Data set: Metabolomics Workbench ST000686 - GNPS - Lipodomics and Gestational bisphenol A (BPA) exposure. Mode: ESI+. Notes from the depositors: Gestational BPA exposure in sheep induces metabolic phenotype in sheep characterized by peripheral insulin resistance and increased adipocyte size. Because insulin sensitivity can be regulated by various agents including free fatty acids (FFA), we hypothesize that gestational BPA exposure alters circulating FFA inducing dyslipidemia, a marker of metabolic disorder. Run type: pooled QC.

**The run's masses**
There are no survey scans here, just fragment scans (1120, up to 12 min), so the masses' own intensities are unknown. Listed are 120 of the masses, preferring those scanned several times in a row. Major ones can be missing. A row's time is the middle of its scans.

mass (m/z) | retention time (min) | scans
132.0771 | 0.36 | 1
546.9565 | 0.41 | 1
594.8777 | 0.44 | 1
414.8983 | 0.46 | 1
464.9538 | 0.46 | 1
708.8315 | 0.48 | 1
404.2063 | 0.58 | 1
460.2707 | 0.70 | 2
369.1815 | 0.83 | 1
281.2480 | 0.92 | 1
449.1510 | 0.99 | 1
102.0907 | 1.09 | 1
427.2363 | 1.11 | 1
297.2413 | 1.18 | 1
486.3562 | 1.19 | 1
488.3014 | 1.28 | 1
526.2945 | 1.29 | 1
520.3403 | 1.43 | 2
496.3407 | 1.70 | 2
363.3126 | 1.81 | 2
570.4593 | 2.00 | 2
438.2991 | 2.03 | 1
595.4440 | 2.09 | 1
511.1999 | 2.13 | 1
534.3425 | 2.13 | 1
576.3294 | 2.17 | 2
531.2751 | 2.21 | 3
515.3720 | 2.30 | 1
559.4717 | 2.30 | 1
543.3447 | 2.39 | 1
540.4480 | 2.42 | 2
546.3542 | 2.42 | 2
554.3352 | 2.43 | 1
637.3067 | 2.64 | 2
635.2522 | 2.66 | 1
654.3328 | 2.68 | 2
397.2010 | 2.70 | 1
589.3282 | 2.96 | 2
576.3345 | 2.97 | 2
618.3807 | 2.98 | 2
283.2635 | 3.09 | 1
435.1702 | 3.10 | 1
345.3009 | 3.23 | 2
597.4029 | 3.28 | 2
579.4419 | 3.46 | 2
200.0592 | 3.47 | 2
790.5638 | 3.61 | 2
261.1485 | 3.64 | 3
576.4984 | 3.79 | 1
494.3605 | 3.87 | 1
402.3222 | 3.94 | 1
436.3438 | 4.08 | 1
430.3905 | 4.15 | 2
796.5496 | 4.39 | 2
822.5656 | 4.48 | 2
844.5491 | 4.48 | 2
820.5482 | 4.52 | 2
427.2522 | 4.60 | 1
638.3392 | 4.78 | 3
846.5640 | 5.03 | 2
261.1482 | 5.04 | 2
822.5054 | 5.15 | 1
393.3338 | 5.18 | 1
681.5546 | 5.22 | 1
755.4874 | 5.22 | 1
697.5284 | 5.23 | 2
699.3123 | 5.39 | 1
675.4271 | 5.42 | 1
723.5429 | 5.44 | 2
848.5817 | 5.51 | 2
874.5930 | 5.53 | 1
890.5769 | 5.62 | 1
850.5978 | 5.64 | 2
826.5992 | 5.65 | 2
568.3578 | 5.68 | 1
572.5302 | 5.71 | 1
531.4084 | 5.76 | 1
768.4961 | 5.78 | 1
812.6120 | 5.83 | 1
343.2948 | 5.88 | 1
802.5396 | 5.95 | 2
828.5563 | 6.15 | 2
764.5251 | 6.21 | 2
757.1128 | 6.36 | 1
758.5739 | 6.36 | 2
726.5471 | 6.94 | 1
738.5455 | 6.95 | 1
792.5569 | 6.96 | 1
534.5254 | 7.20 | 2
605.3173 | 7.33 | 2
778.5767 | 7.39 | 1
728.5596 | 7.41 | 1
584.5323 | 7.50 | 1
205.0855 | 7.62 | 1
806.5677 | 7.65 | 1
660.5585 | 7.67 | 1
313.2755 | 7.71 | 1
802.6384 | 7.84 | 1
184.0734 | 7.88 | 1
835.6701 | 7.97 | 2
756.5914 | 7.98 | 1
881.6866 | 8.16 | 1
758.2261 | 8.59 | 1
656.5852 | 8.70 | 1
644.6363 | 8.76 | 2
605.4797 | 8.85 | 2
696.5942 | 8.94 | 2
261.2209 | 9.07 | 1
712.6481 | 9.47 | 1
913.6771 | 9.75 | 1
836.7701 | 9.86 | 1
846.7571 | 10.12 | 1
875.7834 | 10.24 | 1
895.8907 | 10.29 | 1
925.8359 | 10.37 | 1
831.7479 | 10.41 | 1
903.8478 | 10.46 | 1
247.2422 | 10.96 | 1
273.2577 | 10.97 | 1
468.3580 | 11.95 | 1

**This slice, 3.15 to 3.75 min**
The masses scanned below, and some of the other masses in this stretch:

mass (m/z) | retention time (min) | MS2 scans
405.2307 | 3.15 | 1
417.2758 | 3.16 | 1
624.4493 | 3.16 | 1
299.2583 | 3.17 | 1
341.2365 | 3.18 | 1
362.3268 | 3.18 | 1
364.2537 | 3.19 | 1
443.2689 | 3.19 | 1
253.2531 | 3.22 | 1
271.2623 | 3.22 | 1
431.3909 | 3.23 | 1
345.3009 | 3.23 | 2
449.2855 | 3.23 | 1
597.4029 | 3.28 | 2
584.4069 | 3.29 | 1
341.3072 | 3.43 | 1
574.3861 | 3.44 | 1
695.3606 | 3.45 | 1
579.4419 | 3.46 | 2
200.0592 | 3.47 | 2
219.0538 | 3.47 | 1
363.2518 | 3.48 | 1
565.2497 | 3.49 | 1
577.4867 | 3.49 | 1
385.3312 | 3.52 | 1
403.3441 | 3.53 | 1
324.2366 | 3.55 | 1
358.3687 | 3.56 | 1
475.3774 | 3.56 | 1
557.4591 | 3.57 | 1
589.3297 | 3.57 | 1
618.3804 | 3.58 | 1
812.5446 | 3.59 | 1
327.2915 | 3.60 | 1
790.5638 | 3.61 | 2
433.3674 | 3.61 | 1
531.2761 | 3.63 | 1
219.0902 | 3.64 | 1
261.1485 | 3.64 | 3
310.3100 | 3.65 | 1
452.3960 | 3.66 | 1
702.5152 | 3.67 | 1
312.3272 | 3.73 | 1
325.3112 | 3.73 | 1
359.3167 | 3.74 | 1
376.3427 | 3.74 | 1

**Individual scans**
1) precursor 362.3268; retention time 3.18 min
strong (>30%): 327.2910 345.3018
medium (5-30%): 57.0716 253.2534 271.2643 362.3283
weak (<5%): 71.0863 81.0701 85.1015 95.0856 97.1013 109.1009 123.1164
Likely the lipid MG 17:0 (C20H40O4, [M+NH4]+). (p = 0.83).
Peaks: 362.3283 C20H44NO4+ precursor; 327.2910 C20H39O3+; 271.2643 C17H35O2+; 253.2534 C17H33O+; 95.0856 C7H11+; 71.0863 C5H11+

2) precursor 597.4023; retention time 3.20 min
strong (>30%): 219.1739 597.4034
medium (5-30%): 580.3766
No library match. Candidate ion formulas, none certain: C34H53N4O5+, score 0.38.

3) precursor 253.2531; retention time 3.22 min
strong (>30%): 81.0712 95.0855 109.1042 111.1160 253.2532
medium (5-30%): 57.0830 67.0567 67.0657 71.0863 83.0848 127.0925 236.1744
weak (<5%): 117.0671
C17H33O+; most likely C17H32O as [M+H]+. No structure assigned.

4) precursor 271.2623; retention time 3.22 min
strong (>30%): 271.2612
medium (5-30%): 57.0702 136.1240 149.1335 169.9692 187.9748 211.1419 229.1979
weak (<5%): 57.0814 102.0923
The ion is C17H35O2+. A better scan would help confirm this.

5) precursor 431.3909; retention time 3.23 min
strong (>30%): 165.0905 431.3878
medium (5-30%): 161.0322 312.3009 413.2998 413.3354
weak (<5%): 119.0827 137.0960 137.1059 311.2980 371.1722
Tentatively alpha-Tocopherol, Cc1c(C)c2c(c(C)c1O)CCC(C)(CCCC(C)CCCC(C)CCCC(C)C)O2 or a related isomer (C29H50O2, [M+H]+). A better scan would help confirm this. (p = 0.67).
Chance of each structure for C29H50O2 [M+H]+: alpha-Tocopherol, Cc1c(C)c2c(c(C)c1O)CCC(C)(CCCC(C)CCCC(C)CCCC(C)C)O2, p=40%; not listed, p=60%
Peaks: 431.3878 C29H51O2+ precursor; 165.0905 C10H13O2+

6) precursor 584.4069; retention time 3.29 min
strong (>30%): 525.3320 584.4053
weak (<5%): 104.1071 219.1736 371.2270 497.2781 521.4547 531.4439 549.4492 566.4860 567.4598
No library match. Candidate ion formulas, none certain: C30H60NNaO6P+, score 0.13. Mass differences fit C3H9N to 525.3320. Small ions: 104.1071 C5H14NO+.

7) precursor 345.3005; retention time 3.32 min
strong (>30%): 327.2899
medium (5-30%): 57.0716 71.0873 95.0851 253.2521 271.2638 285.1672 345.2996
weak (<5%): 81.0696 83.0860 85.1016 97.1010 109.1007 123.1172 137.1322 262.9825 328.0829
Comes out with scan 1, and the two masses fit one molecule, C20H40O4, as [M+NH4]+ there and [M+H]+ here. A weak lead: MG 17:0, C20H40O4, [M+H]+. (p = 0.62).
Peaks: 345.2996 C20H41O4+ precursor; 327.2899 C20H39O3+; 271.2638 C17H35O2+; 253.2521 C17H33O+; 95.0851 C7H11+

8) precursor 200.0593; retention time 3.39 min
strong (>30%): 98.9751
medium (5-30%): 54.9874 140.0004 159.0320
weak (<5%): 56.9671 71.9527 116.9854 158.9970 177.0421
Reads as calcium adduct ion (CaC7H14NO3+). (p = 0.58)

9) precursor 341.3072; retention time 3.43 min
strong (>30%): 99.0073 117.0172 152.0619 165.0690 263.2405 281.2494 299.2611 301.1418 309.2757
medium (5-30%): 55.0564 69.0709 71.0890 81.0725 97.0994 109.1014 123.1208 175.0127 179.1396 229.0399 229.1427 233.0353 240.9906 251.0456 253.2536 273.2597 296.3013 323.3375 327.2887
Best ion formula, uncertain: C21H41O3+.

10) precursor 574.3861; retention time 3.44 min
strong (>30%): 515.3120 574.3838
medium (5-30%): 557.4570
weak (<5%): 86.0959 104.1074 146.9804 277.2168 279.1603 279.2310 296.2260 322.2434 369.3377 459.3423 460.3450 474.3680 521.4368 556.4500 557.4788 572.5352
C28H58NNaO7P+; most likely C28H58NO7P as [M+Na]+. No structure assigned. (p = 0.83).
Peaks: 574.3838 C28H58NNaO7P+ precursor; 515.3120 C25H49NaO7P+; 279.2310 C18H31O2+; 277.2168 C18H29O2+; 146.9804 C2H5NaO4P+; 104.1074 C5H14NO+; 86.0959 C5H12N+

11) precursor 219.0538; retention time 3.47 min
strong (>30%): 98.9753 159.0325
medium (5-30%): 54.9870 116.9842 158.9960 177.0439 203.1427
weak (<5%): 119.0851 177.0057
Reads as metal adduct ion. (p = 0.60)

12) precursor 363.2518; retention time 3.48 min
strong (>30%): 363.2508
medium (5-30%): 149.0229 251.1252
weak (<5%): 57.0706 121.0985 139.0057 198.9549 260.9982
Tentatively Bis(2-ethylhexyl), CCCCC(CC)COC(=O)C=CC(=O)OCC(CC)CCCC (C20H36O4, [M+Na]+).

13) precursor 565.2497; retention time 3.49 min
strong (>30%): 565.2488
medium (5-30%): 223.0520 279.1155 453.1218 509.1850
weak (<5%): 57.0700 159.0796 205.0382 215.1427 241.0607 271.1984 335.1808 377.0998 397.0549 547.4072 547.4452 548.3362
Best ion formula, uncertain: C29H43O7P2+. (p = 0.58).
Peaks: 565.2488 C29H43O7P2+ precursor; 509.1850 C25H35O7P2+; 453.1218 C21H27O7P2+; 335.1808 C26H23+; 241.0607 C11H14O4P+; 223.0520 C11H12O3P+; 215.1427 C15H19O+; 205.0382 C4H15O5P2+; 57.0700 C4H9+

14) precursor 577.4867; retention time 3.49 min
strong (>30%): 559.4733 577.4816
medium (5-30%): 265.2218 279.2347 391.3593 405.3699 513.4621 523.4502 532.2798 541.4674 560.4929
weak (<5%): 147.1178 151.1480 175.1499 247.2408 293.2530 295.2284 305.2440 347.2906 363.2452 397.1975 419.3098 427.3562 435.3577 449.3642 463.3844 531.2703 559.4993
Best ion formula, uncertain: C36H65O5+. (p = 0.50).
Peaks: 577.4816 C36H65O5+ precursor; 559.4733 C36H63O4+; 523.4502 C36H59O2+; 513.4621 C35H61O2+; 449.3642 C28H49O4+; 405.3699 C27H49O2+; 247.2408 C18H31+

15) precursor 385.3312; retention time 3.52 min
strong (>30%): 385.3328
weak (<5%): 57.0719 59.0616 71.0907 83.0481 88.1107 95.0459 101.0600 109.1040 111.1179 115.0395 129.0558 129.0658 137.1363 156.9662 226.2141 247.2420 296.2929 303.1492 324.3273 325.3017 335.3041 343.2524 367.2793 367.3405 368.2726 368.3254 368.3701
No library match. Formula: undetermined. Small ions: 115.0395 C5H7O3+, 101.0600 C5H9O2+, 88.1107 C5H14N+.

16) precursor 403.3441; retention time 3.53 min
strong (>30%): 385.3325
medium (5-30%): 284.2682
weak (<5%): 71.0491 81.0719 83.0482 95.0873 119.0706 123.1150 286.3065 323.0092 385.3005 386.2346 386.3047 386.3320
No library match. Candidate ion formulas, none certain: C23H47O5+, score 0.62; C24H43N4O+, score 0.37. Top candidate: [M+H]+ of C23H46O5. Mass differences fit H2O to 385.3325.

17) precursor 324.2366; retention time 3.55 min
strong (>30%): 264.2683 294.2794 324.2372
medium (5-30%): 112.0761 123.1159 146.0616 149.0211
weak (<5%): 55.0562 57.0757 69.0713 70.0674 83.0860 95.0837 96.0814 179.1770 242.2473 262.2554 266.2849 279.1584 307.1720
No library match. Formula: undetermined. Small ions: 112.0761 C6H10NO+, 96.0814 C6H10N+, 83.0860 C6H11+.

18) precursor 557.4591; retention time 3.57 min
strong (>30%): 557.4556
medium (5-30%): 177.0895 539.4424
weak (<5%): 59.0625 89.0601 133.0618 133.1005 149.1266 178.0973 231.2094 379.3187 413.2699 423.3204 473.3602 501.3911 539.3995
Best ion formula, uncertain: C36H61O4+. (p = 0.56).
Peaks: 557.4556 C36H61O4+ precursor; 539.4424 C36H59O3+; 501.3911 C32H53O4+; 473.3602 C30H49O4+; 379.3187 C24H43O3+; 231.2094 C17H27+; 178.0973 C11H14O2+•; 177.0895 C11H13O2+; 133.1005 C10H13+

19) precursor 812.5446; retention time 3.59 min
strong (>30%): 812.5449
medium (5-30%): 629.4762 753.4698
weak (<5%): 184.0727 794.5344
Best ion formula, uncertain: C42H80NNaO10P+. (p = 0.86). Class: Glycerophospholipids. Another ion of the same compound would help confirm this.
Peaks: 812.5449 C42H80NNaO10P+ precursor; 794.5344 C42H78NNaO9P+; 753.4698 C39H71NaO10P+

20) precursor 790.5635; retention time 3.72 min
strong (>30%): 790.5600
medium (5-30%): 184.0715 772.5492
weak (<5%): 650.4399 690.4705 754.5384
Best ion formula, uncertain: C42H81NO10P+. (p = 0.90). Class: Glycerophospholipids.
Peaks: 790.5600 C42H81NO10P+ precursor; 772.5492 C42H79NO9P+; 690.4705 C36H69NO9P+; 650.4399 C33H65NO9P+

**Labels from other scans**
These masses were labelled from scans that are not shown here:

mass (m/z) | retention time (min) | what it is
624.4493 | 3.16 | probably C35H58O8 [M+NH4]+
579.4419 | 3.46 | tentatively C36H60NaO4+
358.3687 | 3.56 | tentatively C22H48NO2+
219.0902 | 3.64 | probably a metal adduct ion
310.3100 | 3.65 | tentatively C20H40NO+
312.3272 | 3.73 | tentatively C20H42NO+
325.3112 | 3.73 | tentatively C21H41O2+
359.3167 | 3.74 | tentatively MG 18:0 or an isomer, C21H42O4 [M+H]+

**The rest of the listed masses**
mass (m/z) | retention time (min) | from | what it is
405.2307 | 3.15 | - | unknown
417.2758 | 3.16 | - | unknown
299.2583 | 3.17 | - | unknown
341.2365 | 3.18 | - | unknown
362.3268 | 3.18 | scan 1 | likely MG 17:0, C20H40O4 [M+NH4]+
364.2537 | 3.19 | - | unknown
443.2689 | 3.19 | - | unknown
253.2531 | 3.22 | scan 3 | probably C17H32O [M+H]+
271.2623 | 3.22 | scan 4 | probably C17H35O2+
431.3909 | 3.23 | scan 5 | tentatively alpha-Tocopherol or an isomer, C29H50O2 [M+H]+
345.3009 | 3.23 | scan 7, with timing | probably [M+H]+ of the molecule that gives 362.3268 (likely MG 17:0)
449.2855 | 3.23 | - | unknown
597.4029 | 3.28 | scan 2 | unknown
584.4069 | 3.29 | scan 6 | unknown
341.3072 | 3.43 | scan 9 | tentatively C21H41O3+
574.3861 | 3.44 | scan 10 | probably C28H58NO7P [M+Na]+
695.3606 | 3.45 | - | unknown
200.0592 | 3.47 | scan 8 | probably a calcium adduct ion
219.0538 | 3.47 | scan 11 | probably a metal adduct ion
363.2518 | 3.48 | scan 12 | tentatively Bis(2-ethylhexyl), C20H36O4 [M+Na]+, usually a lab contaminant
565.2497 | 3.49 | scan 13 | tentatively C29H43O7P2+
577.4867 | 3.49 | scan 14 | tentatively C36H65O5+
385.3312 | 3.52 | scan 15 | unknown
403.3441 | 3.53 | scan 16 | unknown
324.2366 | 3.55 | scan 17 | unknown
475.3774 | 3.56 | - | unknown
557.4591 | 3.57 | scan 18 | tentatively C36H61O4+
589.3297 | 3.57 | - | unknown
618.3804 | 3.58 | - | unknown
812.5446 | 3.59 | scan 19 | tentatively C42H80NNaO10P+
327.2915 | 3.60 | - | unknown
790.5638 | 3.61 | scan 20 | tentatively C42H81NO10P+
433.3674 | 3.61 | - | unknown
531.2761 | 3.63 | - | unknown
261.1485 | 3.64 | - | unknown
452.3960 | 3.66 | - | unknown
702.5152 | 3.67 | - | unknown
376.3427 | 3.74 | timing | probably [M+NH4]+ of the molecule that gives 359.3167 (tentatively MG 18:0 or an isomer)

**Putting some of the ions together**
- At 3.18 min, 2 masses probably come from one molecule, likely MG 17:0 (C20H40O4): 362.3268 [M+NH4]+ and 345.3009 [M+H]+.
- At 3.74 min, 2 masses probably come from one molecule, tentatively MG 18:0 or an isomer (C21H42O4): 359.3167 [M+H]+ and 376.3427 [M+NH4]+.